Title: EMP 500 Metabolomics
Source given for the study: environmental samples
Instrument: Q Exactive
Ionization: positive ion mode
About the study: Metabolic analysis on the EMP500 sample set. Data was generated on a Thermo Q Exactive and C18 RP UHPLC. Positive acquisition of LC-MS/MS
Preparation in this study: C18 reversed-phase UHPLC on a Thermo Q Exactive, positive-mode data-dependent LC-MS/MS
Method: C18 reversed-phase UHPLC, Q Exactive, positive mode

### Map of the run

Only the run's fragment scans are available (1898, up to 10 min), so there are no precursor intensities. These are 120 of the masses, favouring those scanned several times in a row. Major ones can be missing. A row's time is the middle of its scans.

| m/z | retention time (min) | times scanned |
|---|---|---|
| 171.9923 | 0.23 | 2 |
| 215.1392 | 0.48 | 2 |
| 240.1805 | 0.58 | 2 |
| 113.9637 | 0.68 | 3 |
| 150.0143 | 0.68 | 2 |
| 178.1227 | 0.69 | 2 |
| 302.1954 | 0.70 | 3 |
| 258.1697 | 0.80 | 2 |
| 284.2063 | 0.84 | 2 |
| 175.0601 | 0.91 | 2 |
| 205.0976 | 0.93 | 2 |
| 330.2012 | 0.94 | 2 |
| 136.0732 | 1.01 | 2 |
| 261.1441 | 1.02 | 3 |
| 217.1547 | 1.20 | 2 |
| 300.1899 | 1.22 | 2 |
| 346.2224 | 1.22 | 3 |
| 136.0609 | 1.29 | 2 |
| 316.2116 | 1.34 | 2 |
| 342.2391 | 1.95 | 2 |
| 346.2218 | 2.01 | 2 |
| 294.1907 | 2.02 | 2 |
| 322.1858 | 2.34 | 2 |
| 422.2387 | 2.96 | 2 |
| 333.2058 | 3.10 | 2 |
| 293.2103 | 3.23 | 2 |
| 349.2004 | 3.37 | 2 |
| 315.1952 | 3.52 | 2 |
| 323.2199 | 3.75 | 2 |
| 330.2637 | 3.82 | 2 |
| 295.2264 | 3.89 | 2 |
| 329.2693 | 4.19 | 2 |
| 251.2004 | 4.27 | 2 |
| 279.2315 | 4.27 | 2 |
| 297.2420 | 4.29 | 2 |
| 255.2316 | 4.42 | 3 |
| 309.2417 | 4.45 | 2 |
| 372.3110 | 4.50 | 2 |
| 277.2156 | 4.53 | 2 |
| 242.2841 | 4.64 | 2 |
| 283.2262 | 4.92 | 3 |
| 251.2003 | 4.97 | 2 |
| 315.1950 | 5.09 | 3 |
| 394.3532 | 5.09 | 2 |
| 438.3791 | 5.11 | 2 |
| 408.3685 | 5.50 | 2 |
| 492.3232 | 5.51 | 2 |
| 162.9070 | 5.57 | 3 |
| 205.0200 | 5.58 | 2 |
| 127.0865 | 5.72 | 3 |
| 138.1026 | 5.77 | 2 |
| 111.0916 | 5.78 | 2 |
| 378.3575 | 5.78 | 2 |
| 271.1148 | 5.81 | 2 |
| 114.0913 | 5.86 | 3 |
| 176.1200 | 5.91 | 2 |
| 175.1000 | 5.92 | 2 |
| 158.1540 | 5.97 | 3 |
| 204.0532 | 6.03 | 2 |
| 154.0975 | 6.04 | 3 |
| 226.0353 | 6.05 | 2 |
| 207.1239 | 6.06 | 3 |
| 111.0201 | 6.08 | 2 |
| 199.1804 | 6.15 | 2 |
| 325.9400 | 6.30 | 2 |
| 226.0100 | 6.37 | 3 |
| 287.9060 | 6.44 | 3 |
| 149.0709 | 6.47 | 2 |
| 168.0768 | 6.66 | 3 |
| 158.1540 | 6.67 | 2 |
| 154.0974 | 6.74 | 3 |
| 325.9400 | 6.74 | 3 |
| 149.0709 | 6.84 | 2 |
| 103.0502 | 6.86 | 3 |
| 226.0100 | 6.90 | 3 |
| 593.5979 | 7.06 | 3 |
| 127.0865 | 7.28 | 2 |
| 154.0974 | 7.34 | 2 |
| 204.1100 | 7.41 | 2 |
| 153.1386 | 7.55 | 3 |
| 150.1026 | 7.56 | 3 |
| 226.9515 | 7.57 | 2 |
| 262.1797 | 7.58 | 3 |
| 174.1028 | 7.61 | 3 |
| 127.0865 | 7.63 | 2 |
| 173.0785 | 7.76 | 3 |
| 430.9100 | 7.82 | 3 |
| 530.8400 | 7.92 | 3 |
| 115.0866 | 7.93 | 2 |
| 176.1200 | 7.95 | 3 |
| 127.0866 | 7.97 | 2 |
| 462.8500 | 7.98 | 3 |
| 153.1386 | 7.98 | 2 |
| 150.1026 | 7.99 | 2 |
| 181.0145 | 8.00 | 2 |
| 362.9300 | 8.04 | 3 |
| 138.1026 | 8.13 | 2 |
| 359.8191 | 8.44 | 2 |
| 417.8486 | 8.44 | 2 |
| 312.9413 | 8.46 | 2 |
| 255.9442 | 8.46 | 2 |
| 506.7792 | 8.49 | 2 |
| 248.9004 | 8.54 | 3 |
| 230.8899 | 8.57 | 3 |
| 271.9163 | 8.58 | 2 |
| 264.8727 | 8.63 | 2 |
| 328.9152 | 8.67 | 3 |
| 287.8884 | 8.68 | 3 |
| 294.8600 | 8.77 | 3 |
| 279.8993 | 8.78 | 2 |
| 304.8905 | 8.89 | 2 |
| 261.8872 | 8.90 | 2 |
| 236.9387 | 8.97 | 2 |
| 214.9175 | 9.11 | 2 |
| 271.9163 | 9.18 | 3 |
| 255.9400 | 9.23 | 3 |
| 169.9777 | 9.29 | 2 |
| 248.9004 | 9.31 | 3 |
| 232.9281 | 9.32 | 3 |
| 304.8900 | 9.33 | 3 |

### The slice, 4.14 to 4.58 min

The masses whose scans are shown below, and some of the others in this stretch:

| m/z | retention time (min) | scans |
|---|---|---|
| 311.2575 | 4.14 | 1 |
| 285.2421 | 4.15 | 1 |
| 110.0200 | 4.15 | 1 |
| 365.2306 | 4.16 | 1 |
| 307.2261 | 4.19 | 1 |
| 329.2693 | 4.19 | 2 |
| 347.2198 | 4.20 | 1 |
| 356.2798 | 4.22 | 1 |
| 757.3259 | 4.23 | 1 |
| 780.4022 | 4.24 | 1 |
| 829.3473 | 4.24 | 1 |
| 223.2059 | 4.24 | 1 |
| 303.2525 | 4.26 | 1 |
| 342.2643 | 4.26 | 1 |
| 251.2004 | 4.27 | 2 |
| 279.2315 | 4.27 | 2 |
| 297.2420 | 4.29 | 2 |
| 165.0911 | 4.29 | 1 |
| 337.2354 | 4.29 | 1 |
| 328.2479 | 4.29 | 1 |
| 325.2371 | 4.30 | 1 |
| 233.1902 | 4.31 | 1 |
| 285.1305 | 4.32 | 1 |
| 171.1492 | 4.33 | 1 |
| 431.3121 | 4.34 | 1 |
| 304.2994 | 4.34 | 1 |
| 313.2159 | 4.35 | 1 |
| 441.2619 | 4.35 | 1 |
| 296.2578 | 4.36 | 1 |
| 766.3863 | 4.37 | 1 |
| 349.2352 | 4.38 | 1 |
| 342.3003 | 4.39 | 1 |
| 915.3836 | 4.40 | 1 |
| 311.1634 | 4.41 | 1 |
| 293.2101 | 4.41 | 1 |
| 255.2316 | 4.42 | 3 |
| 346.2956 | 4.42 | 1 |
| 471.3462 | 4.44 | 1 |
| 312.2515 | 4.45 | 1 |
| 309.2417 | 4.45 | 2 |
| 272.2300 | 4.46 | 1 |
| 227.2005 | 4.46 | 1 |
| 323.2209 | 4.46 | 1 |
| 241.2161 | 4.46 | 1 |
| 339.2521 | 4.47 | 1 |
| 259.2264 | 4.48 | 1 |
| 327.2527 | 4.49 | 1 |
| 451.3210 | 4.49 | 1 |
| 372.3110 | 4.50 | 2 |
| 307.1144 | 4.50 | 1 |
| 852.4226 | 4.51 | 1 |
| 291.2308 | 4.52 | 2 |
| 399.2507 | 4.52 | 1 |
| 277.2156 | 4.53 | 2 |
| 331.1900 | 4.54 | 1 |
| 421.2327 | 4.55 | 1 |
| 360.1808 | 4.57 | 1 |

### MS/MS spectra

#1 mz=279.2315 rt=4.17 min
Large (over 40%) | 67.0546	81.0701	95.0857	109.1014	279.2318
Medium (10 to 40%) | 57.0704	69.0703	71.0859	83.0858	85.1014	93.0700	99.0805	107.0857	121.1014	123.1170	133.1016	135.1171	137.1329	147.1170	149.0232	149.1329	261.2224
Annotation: Composition C18H31O2+; not identified further.
Peak formulas, by exact mass: 57.0704: C4H9+; 67.0546: C5H7+; 69.0703: C5H9+; 71.0859: C5H11+; 81.0701: C6H9+; 83.0858: C6H11+; 85.1014: C6H13+; 93.0700: C7H9+; 95.0857: C7H11+; 99.0805: C6H11O+; 107.0857: C8H11+; 109.1014: C8H13+; 121.1014: C9H13+; 123.1170: C9H15+; 133.1016: C10H13+; 135.1171: C10H15+; 137.1329: C10H17+; 147.1170: C11H15+; 149.1329: C11H17+; 261.2224: C18H29O+ (loss of H2O); 279.2318: C18H31O2+ (precursor)

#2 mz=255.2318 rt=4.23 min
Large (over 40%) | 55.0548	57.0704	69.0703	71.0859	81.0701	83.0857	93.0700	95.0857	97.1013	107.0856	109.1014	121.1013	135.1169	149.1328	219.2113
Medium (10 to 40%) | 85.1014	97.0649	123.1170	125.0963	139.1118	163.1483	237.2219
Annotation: Composition C16H31O2+; not identified further. Likely class: Fatty Acyls.
Peak formulas, by exact mass: 55.0548: C4H7+; 57.0704: C4H9+; 69.0703: C5H9+; 71.0859: C5H11+; 81.0701: C6H9+; 83.0857: C6H11+; 85.1014: C6H13+; 93.0700: C7H9+; 95.0857: C7H11+; 97.0649: C6H9O+; 97.1013: C7H13+; 107.0856: C8H11+; 109.1014: C8H13+; 121.1013: C9H13+; 123.1170: C9H15+; 125.0963: C8H13O+; 135.1169: C10H15+; 139.1118: C9H15O+; 219.2113: C16H27+ (loss of 2 H2O); 237.2219: C16H29O+ (loss of H2O)

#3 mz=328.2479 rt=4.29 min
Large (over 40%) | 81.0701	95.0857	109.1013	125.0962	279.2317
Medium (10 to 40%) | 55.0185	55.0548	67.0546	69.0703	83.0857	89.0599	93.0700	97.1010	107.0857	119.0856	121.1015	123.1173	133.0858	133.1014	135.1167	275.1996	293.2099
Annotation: C18H34NO4+; most likely C18H30O4 as [M+NH4]+. No structure assigned. Likely class: Fatty Acyls.
Peak formulas, by exact mass: 55.0185: C3H3O+; 55.0548: C4H7+; 67.0546: C5H7+; 69.0703: C5H9+; 81.0701: C6H9+; 83.0857: C6H11+; 93.0700: C7H9+; 95.0857: C7H11+; 97.1010: C7H13+; 107.0857: C8H11+; 109.1013: C8H13+; 119.0856: C9H11+; 121.1015: C9H13+; 123.1173: C9H15+; 125.0962: C8H13O+; 133.1014: C10H13+; 135.1167: C10H15+; 275.1996: C18H27O2+ (loss of 2 H2O + NH3); 293.2099: C18H29O3+ (loss of H2O + NH3)

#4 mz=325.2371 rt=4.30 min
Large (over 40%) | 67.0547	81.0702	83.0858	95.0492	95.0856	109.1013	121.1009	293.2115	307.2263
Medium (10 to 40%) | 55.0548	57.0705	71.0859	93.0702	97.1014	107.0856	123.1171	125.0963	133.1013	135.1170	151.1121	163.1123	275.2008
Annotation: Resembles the [M+H]+ spectrum of FA 18:3;O (m/z 295.2268); the precursor differs by +CH2O. (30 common, 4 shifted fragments) Ion C19H33O4+, neutral C19H32O4. Treat the relationship as a lead only.
Peak formulas, by exact mass: 55.0548: C4H7+; 57.0705: C4H9+; 67.0547: C5H7+; 71.0859: C5H11+; 81.0702: C6H9+; 83.0858: C6H11+; 93.0702: C7H9+; 95.0492: C6H7O+; 95.0856: C7H11+; 97.1014: C7H13+; 107.0856: C8H11+; 109.1013: C8H13+; 121.1009: C9H13+; 123.1171: C9H15+; 125.0963: C8H13O+; 133.1013: C10H13+; 135.1170: C10H15+; 151.1121: C10H15O+; 163.1123: C11H15O+; 307.2263: C19H31O3+ (loss of H2O)

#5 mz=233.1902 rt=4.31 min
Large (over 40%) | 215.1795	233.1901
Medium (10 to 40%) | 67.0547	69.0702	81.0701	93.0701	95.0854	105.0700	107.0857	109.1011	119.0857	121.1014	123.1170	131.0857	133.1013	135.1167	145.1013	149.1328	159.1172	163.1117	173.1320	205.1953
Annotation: Composition C16H25O+; not identified further.
Peak formulas, by exact mass: 67.0547: C5H7+; 69.0702: C5H9+; 81.0701: C6H9+; 93.0701: C7H9+; 95.0854: C7H11+; 105.0700: C8H9+; 107.0857: C8H11+; 109.1011: C8H13+; 119.0857: C9H11+; 121.1014: C9H13+; 123.1170: C9H15+; 131.0857: C10H11+; 133.1013: C10H13+; 135.1167: C10H15+ (loss of C6H10O); 145.1013: C11H13+ (loss of C5H12O); 149.1328: C11H17+ (loss of C5H8O); 159.1172: C12H15+ (loss of C4H10O); 163.1117: C11H15O+ (loss of C5H10); 173.1320: C13H17+ (loss of C3H8O); 205.1953: C15H25+ (loss of CO); 215.1795: C16H23+ (loss of H2O); 233.1901: C16H25O+ (precursor)

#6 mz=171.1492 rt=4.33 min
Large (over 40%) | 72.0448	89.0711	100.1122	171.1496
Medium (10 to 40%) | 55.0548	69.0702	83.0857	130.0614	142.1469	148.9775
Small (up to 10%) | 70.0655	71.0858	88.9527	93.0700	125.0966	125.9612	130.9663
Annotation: C9H19N2O+; most likely C9H18N2O as [M+H]+. No structure assigned.
Peak formulas, by exact mass: 55.0548: C4H7+; 69.0702: C5H9+; 70.0655: C4H8N+; 71.0858: C5H11+; 72.0448: C3H6NO+ (loss of C6H13N); 83.0857: C6H11+ (loss of C3H8N2O); 89.0711: C3H9N2O+ (loss of C6H10); 93.0700: C7H9+; 100.1122: C6H14N+ (loss of C3H5NO); 125.0966: C8H13O+ (loss of CH6N2); 171.1496: C9H19N2O+ (precursor)

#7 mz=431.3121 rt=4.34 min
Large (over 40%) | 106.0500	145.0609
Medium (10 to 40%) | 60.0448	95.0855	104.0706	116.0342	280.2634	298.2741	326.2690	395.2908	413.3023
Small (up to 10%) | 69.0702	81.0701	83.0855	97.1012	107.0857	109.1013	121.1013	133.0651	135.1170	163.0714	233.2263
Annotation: C22H43N2O6+; most likely C22H42N2O6 as [M+H]+. No structure assigned.
Peak formulas, by exact mass: 60.0448: C2H6NO+; 69.0702: C5H9+; 81.0701: C6H9+; 83.0855: C6H11+; 95.0855: C7H11+; 97.1012: C7H13+; 104.0706: C4H10NO2+; 106.0500: C3H8NO3+; 107.0857: C8H11+; 109.1013: C8H13+; 116.0342: C4H6NO3+; 121.1013: C9H13+; 133.0651: C9H9O+; 135.1170: C10H15+; 145.0609: C5H9N2O3+; 163.0714: C5H11N2O4+; 233.2263: C17H29+; 280.2634: C18H34NO+; 298.2741: C18H36NO2+; 326.2690: C19H36NO3+; 395.2908: C22H39N2O4+ (loss of 2 H2O); 413.3023: C22H41N2O5+ (loss of H2O)

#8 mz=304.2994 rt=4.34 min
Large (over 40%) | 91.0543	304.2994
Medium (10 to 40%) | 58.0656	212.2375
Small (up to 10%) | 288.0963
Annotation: Composition C21H38N+; not identified further. Likely class: Benzene and substituted derivatives.
Peak formulas, by exact mass: 58.0656: C3H8N+; 91.0543: C7H7+; 212.2375: C14H30N+ (loss of C7H8); 304.2994: C21H38N+ (precursor)

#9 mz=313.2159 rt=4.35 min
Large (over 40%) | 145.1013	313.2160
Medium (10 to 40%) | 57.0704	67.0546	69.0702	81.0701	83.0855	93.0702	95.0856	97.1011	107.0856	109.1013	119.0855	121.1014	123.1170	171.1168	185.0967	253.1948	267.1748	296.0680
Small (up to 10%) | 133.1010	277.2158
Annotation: Composition C21H29O2+; not identified further.
Possible structures for C21H28O2 [M+H]+ (probability): CC(=O)OC1CCC2C3CCc4cc(C)ccc4C3CCC12C, p=20%; C=C(C)c1ccc2c(c1)CCC1C(C)(C(=O)OC)CCCC21C, p=4%; other, p=76%
Peak formulas, by exact mass: 57.0704: C4H9+; 67.0546: C5H7+; 69.0702: C5H9+; 81.0701: C6H9+; 83.0855: C6H11+; 93.0702: C7H9+; 95.0856: C7H11+; 97.1011: C7H13+; 107.0856: C8H11+; 109.1013: C8H13+; 119.0855: C9H11+; 121.1014: C9H13+; 123.1170: C9H15+; 133.1010: C10H13+; 145.1013: C11H13+; 171.1168: C13H15+; 185.0967: C13H13O+; 253.1948: C19H25+ (loss of C2H4O2); 267.1748: C19H23O+ (loss of C2H6O); 313.2160: C21H29O2+ (precursor)

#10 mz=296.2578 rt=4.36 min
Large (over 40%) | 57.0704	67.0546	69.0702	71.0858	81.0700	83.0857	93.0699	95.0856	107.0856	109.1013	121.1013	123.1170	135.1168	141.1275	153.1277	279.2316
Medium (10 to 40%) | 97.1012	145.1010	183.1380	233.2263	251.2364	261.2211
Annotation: Composition C18H34NO2+; not identified further.
Peak formulas, by exact mass: 57.0704: C4H9+; 67.0546: C5H7+; 69.0702: C5H9+; 71.0858: C5H11+; 81.0700: C6H9+; 83.0857: C6H11+; 93.0699: C7H9+; 95.0856: C7H11+; 97.1012: C7H13+; 107.0856: C8H11+; 109.1013: C8H13+; 121.1013: C9H13+; 123.1170: C9H15+; 135.1168: C10H15+; 141.1275: C9H17O+; 145.1010: C11H13+; 153.1277: C10H17O+; 183.1380: C11H19O2+; 233.2263: C17H29+ (loss of CH5NO2); 251.2364: C17H31O+ (loss of CH3NO); 261.2211: C18H29O+ (loss of H2O + NH3); 279.2316: C18H31O2+ (loss of NH3)

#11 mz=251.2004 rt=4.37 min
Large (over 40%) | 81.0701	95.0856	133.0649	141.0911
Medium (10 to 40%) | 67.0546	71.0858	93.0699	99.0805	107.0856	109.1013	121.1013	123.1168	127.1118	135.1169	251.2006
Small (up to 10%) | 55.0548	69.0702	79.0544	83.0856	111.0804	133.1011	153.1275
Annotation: Composition C16H27O2+; not identified further.
Peak formulas, by exact mass: 55.0548: C4H7+; 67.0546: C5H7+; 69.0702: C5H9+; 71.0858: C5H11+; 79.0544: C6H7+; 81.0701: C6H9+; 83.0856: C6H11+; 93.0699: C7H9+; 95.0856: C7H11+; 99.0805: C6H11O+; 107.0856: C8H11+; 109.1013: C8H13+; 111.0804: C7H11O+; 121.1013: C9H13+; 123.1168: C9H15+; 127.1118: C8H15O+; 133.0649: C9H9O+; 133.1011: C10H13+; 135.1169: C10H15+; 141.0911: C8H13O2+; 153.1275: C10H17O+ (loss of C6H10O); 251.2006: C16H27O2+ (precursor)

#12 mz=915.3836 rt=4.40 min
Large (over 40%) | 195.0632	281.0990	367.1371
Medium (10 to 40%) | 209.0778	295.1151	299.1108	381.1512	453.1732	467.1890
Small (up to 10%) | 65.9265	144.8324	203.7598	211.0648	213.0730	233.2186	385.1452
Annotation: Tentative composition C41H64NaO21+.
Peak formulas, by exact mass: 195.0632: C8H12NaO4+; 209.0778: C9H14NaO4+; 213.0730: C8H14NaO5+; 281.0990: C12H18NaO6+; 295.1151: C13H20NaO6+; 299.1108: C12H20NaO7+; 381.1512: C17H26NaO8+

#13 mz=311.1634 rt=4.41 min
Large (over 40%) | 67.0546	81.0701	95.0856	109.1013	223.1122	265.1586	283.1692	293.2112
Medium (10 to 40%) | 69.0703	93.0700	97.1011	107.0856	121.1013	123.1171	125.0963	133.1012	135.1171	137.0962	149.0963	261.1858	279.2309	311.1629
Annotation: Composition C20H23O3+; not identified further.
Peak formulas, by exact mass: 67.0546: C5H7+; 69.0703: C5H9+; 81.0701: C6H9+; 93.0700: C7H9+; 95.0856: C7H11+; 97.1011: C7H13+; 107.0856: C8H11+; 109.1013: C8H13+; 121.1013: C9H13+; 123.1171: C9H15+; 125.0963: C8H13O+; 133.1012: C10H13+; 135.1171: C10H15+; 137.0962: C9H13O+; 149.0963: C10H13O+; 223.1122: C16H15O+ (loss of C4H8O2); 265.1586: C19H21O+ (loss of CH2O2); 283.1692: C19H23O2+ (loss of CO); 311.1629: C20H23O3+ (precursor)

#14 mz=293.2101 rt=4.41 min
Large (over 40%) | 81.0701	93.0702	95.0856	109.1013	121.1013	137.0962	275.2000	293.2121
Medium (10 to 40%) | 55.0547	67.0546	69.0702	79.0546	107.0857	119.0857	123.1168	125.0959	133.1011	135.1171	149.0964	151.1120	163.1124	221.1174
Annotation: Tentative composition C18H29O3+.
Peak formulas, by exact mass: 55.0547: C4H7+; 67.0546: C5H7+; 69.0702: C5H9+; 79.0546: C6H7+; 81.0701: C6H9+; 93.0702: C7H9+; 95.0856: C7H11+; 107.0857: C8H11+; 109.1013: C8H13+; 119.0857: C9H11+; 121.1013: C9H13+; 123.1168: C9H15+; 125.0959: C8H13O+; 133.1011: C10H13+; 135.1171: C10H15+; 137.0962: C9H13O+; 149.0964: C10H13O+; 151.1120: C10H15O+; 163.1124: C11H15O+; 221.1174: C13H17O3+ (loss of C5H12); 275.2000: C18H27O2+ (loss of H2O); 293.2121: C18H29O3+ (precursor)

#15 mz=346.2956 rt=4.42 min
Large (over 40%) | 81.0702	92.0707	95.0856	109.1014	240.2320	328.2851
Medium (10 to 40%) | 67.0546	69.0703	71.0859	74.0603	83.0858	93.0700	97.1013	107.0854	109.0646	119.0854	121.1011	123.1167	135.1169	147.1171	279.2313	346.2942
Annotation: C19H40NO4+; most likely C19H39NO4 as [M+H]+. No structure assigned.
Peak formulas, by exact mass: 67.0546: C5H7+; 69.0703: C5H9+; 71.0859: C5H11+; 74.0603: C3H8NO+; 81.0702: C6H9+; 83.0858: C6H11+; 92.0707: C3H10NO2+; 93.0700: C7H9+; 95.0856: C7H11+; 97.1013: C7H13+; 107.0854: C8H11+; 109.0646: C7H9O+; 109.1014: C8H13+; 119.0854: C9H11+; 121.1011: C9H13+; 123.1167: C9H15+; 135.1169: C10H15+; 147.1171: C11H15+; 240.2320: C15H30NO+; 279.2313: C18H31O2+; 328.2851: C19H38NO3+ (loss of H2O); 346.2942: C19H40NO4+ (precursor)

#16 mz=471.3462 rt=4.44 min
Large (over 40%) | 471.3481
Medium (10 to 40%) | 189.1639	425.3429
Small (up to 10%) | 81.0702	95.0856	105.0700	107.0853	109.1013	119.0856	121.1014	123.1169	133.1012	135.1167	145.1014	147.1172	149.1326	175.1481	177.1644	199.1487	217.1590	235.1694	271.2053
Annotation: C30H46O4, [M+H]+: enoxolone or an isomer (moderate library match). CC1(C(=O)O)CCC2(C)CCC3(C)C(=CC(=O)C4C5(C)CCC(O)C(C)(C)C5CCC43C)C2C1 The spectrum does not separate it from CC1(C(=O)O)CCC2(C)CCC3(C)C(=C2C1)CC(=O)C1C2(C)CCC(O)C(C)(C)C2CCC13C.
Peak formulas, by exact mass: 81.0702: C6H9+; 95.0856: C7H11+; 107.0853: C8H11+; 109.1013: C8H13+; 119.0856: C9H11+; 121.1014: C9H13+; 123.1169: C9H15+; 133.1012: C10H13+; 135.1167: C10H15+; 147.1172: C11H15+; 149.1326: C11H17+; 175.1481: C13H19+; 177.1644: C13H21+; 189.1639: C14H21+; 199.1487: C15H19+; 217.1590: C15H21O+; 235.1694: C15H23O2+; 271.2053: C19H27O+; 425.3429: C29H45O2+ (loss of CH2O2); 471.3481: C30H47O4+ (precursor)

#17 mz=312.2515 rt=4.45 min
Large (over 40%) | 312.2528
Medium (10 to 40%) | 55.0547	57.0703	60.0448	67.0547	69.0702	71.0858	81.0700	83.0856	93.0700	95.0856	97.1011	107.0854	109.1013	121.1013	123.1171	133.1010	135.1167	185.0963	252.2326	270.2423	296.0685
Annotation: Composition C18H34NO3+; not identified further.
Peak formulas, by exact mass: 55.0547: C4H7+; 57.0703: C4H9+; 60.0448: C2H6NO+; 67.0547: C5H7+; 69.0702: C5H9+; 71.0858: C5H11+; 81.0700: C6H9+; 83.0856: C6H11+; 93.0700: C7H9+; 95.0856: C7H11+; 97.1011: C7H13+; 107.0854: C8H11+; 109.1013: C8H13+; 121.1013: C9H13+; 123.1171: C9H15+; 133.1010: C10H13+; 135.1167: C10H15+; 252.2326: C16H30NO+ (loss of C2H4O2); 270.2423: C16H32NO2+ (loss of C2H2O); 312.2528: C18H34NO3+ (precursor)

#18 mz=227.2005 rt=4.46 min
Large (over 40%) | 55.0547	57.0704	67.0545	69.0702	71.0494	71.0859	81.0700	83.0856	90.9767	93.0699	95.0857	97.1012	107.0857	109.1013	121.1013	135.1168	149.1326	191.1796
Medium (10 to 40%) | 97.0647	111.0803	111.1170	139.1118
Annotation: Composition C14H27O2+; not identified further.
Peak formulas, by exact mass: 55.0547: C4H7+; 57.0704: C4H9+; 67.0545: C5H7+; 69.0702: C5H9+; 71.0494: C4H7O+; 71.0859: C5H11+; 81.0700: C6H9+; 83.0856: C6H11+; 93.0699: C7H9+; 95.0857: C7H11+; 97.0647: C6H9O+; 97.1012: C7H13+; 107.0857: C8H11+; 109.1013: C8H13+; 111.0803: C7H11O+; 111.1170: C8H15+; 121.1013: C9H13+; 139.1118: C9H15O+ (loss of C5H12O); 149.1326: C11H17+; 191.1796: C14H23+ (loss of 2 H2O)

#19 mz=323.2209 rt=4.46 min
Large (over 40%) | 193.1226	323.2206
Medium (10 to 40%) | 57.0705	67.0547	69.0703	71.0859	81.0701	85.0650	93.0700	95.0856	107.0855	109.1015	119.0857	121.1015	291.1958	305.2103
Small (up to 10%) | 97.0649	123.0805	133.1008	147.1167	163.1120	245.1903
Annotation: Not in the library, but it fragments like FA 18:3;O offset by +27.9949 = +CO. 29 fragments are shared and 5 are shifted. Likely C19H30O4, observed as [M+H]+. The link is tentative.
Peak formulas, by exact mass: 57.0705: C4H9+; 67.0547: C5H7+; 69.0703: C5H9+; 71.0859: C5H11+; 81.0701: C6H9+; 85.0650: C5H9O+; 93.0700: C7H9+; 95.0856: C7H11+; 97.0649: C6H9O+; 107.0855: C8H11+; 109.1015: C8H13+; 119.0857: C9H11+; 121.1015: C9H13+; 123.0805: C8H11O+; 133.1008: C10H13+; 147.1167: C11H15+; 163.1120: C11H15O+; 193.1226: C12H17O2+; 305.2103: C19H29O3+ (loss of H2O); 323.2206: C19H31O4+ (precursor)

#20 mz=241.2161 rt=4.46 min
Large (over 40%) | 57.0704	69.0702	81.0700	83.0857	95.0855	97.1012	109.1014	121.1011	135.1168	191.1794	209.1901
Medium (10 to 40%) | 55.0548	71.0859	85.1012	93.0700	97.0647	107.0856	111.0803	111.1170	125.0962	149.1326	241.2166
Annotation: C15H29O2+; most likely C15H28O2 as [M+H]+. No structure assigned. Likely class: Fatty Acyls.
Peak formulas, by exact mass: 55.0548: C4H7+; 57.0704: C4H9+; 69.0702: C5H9+; 71.0859: C5H11+; 81.0700: C6H9+; 83.0857: C6H11+; 85.1012: C6H13+; 93.0700: C7H9+; 95.0855: C7H11+; 97.0647: C6H9O+; 97.1012: C7H13+; 107.0856: C8H11+; 109.1014: C8H13+; 111.0803: C7H11O+; 111.1170: C8H15+; 121.1011: C9H13+; 125.0962: C8H13O+; 191.1794: C14H23+; 209.1901: C14H25O+ (loss of CH4O); 241.2166: C15H29O2+ (precursor)

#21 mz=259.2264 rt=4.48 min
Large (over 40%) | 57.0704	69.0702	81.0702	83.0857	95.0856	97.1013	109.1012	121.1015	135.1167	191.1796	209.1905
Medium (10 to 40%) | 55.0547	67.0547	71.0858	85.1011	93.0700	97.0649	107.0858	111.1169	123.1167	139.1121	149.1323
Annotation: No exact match. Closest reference: Methyl 12-hydroxyoctadecanoate, CCCCCCC(O)CCCCCCCCCCC(=O)OC ([M+H]+ 315.2894), shifted by -56.0626 (-C4H8). (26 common, 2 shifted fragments) That gives C15H30O3 ([M+H]+). Probably C4H8 fewer (shorter chain); the site is not known. The link is tentative.
Peak formulas, by exact mass: 55.0547: C4H7+; 57.0704: C4H9+; 67.0547: C5H7+; 69.0702: C5H9+; 71.0858: C5H11+; 81.0702: C6H9+; 83.0857: C6H11+; 85.1011: C6H13+; 93.0700: C7H9+; 95.0856: C7H11+; 97.0649: C6H9O+; 97.1013: C7H13+; 107.0858: C8H11+; 109.1012: C8H13+; 111.1169: C8H15+; 121.1015: C9H13+; 123.1167: C9H15+; 135.1167: C10H15+; 139.1121: C9H15O+; 191.1796: C14H23+; 209.1905: C14H25O+

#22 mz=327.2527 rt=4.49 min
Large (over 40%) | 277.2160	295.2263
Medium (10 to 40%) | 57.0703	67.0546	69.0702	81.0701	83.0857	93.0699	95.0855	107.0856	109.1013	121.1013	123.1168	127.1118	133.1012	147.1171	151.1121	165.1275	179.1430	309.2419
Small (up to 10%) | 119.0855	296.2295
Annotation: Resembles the [M+H-H2O]+ spectrum of FA 18:1;O methyl ester (m/z 295.2632); the precursor differs by +O2. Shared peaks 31, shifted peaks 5. Ion formula C19H35O4+. Reads as two more oxygens. The link is tentative.
Peak formulas, by exact mass: 57.0703: C4H9+; 67.0546: C5H7+; 69.0702: C5H9+; 81.0701: C6H9+; 83.0857: C6H11+; 93.0699: C7H9+; 95.0855: C7H11+; 107.0856: C8H11+; 109.1013: C8H13+; 119.0855: C9H11+; 121.1013: C9H13+; 123.1168: C9H15+; 133.1012: C10H13+; 147.1171: C11H15+; 151.1121: C10H15O+; 165.1275: C11H17O+; 179.1430: C12H19O+; 277.2160: C18H29O2+; 295.2263: C18H31O3+ (loss of CH4O)

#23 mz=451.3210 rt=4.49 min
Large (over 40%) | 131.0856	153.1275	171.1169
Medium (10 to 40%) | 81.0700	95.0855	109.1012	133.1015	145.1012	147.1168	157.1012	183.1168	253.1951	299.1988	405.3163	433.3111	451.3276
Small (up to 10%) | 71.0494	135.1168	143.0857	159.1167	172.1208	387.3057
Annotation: Composition C30H43O3+; not identified further.
Peak formulas, by exact mass: 71.0494: C4H7O+; 81.0700: C6H9+; 95.0855: C7H11+; 109.1012: C8H13+; 131.0856: C10H11+; 133.1015: C10H13+; 135.1168: C10H15+; 143.0857: C11H11+; 145.1012: C11H13+; 147.1168: C11H15+; 153.1275: C10H17O+; 157.1012: C12H13+; 159.1167: C12H15+; 171.1169: C13H15+; 183.1168: C14H15+; 253.1951: C19H25+; 387.3057: C29H39+ (loss of CH2O2 + H2O); 405.3163: C29H41O+ (loss of CH2O2); 433.3111: C30H41O2+ (loss of H2O)

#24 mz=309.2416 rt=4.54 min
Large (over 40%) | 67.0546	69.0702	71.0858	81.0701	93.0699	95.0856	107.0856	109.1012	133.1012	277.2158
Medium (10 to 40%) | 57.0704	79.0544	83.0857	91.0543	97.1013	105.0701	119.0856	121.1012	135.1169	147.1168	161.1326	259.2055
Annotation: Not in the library, but it fragments like FA 18:3;O offset by +14.0157 = +CH2. 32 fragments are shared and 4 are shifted. So [M+H]+ of C19H32O3. Likely change: one more CH2 (methylated form or homolog). The formula is firmer than the structure.
Peak formulas, by exact mass: 57.0704: C4H9+; 67.0546: C5H7+; 69.0702: C5H9+; 71.0858: C5H11+; 79.0544: C6H7+; 81.0701: C6H9+; 83.0857: C6H11+; 91.0543: C7H7+; 93.0699: C7H9+; 95.0856: C7H11+; 97.1013: C7H13+; 105.0701: C8H9+; 107.0856: C8H11+; 109.1012: C8H13+; 119.0856: C9H11+; 121.1012: C9H13+; 133.1012: C10H13+; 135.1169: C10H15+; 147.1168: C11H15+; 161.1326: C12H17+; 277.2158: C18H29O2+ (loss of CH4O)

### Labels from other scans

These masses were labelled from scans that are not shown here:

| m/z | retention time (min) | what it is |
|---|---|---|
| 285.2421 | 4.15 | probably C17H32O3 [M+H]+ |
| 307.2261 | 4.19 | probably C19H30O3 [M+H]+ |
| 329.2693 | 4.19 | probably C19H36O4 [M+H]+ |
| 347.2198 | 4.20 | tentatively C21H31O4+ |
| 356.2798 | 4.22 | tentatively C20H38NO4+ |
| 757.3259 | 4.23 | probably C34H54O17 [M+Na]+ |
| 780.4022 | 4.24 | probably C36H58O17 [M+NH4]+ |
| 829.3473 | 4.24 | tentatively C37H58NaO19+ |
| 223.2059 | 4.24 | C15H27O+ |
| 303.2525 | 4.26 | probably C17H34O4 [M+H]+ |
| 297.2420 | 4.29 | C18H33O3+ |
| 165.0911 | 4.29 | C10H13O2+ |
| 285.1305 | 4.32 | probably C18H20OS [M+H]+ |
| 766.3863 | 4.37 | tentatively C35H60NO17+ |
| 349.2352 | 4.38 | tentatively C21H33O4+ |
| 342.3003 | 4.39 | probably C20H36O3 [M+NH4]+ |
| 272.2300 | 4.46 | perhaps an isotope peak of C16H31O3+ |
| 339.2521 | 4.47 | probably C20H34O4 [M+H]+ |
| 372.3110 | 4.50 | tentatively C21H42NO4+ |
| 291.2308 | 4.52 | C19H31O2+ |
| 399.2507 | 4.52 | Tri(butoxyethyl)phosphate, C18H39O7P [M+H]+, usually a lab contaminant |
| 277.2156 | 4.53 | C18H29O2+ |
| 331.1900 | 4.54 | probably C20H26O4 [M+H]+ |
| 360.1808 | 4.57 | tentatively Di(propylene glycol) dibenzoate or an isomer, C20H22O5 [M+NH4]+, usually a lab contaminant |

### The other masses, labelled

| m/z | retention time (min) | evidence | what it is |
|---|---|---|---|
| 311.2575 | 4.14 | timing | probably [M+H-H2O]+ of the molecule that gives 329.2693 (C19H36O4) |
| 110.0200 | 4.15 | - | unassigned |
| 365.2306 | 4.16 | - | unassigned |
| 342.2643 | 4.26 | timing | probably [M+NH4]+ of the molecule that gives 325.2371 (C19H32O4) |
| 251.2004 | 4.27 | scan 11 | C16H27O2+ |
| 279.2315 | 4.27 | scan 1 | C18H31O2+ |
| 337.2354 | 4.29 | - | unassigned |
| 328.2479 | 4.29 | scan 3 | probably C18H30O4 [M+NH4]+ |
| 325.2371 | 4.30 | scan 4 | probably C19H32O4 [M+H]+ |
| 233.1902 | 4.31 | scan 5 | C16H25O+ |
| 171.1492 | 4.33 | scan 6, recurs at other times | probably C9H18N2O [M+H]+ (perhaps background, or a peak's tail) |
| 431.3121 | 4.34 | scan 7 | probably C22H42N2O6 [M+H]+ |
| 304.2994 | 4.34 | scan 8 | C21H38N+ |
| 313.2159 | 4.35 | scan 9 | C21H29O2+ |
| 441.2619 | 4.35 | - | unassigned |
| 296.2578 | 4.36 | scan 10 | C18H34NO2+ |
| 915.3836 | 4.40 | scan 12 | tentatively C41H64NaO21+ |
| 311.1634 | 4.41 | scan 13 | C20H23O3+ |
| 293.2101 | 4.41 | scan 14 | tentatively C18H29O3+ |
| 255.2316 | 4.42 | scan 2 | C16H31O2+ |
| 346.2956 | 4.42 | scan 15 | probably C19H39NO4 [M+H]+ |
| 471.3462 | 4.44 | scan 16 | tentatively enoxolone or an isomer, C30H46O4 [M+H]+ |
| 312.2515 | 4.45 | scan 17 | C18H34NO3+ |
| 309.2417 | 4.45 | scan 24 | probably C19H32O3 [M+H]+ |
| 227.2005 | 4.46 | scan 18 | C14H27O2+ |
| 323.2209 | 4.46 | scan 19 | probably C19H30O4 [M+H]+ |
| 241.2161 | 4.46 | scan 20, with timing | probably [M+H-H2O]+ of the molecule that gives 259.2264 (C15H30O3) |
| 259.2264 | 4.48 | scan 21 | probably C15H30O3 [M+H]+ |
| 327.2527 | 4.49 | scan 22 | C19H35O4+ |
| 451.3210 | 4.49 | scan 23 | C30H43O3+ |
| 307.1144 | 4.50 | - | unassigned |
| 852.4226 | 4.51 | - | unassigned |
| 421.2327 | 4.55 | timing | probably [M+Na]+ of the molecule that gives 399.2507 (Tri(butoxyethyl)phosphate), usually a lab contaminant |

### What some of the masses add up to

- At 4.19 min, 2 masses probably come from one molecule, C19H36O4: 329.2693 [M+H]+ and 311.2575 [M+H-H2O]+.
- At 4.30 min, 2 masses probably come from one molecule, C19H32O4: 325.2371 [M+H]+ and 342.2643 [M+NH4]+.
- At 4.48 min, 2 masses probably come from one molecule, C15H30O3: 259.2264 [M+H]+ and 241.2161 [M+H-H2O]+.
- At 4.52 min, 2 masses probably come from one molecule, Tri(butoxyethyl)phosphate (C18H39O7P), usually a lab contaminant: 399.2507 [M+H]+ and 421.2327 [M+Na]+.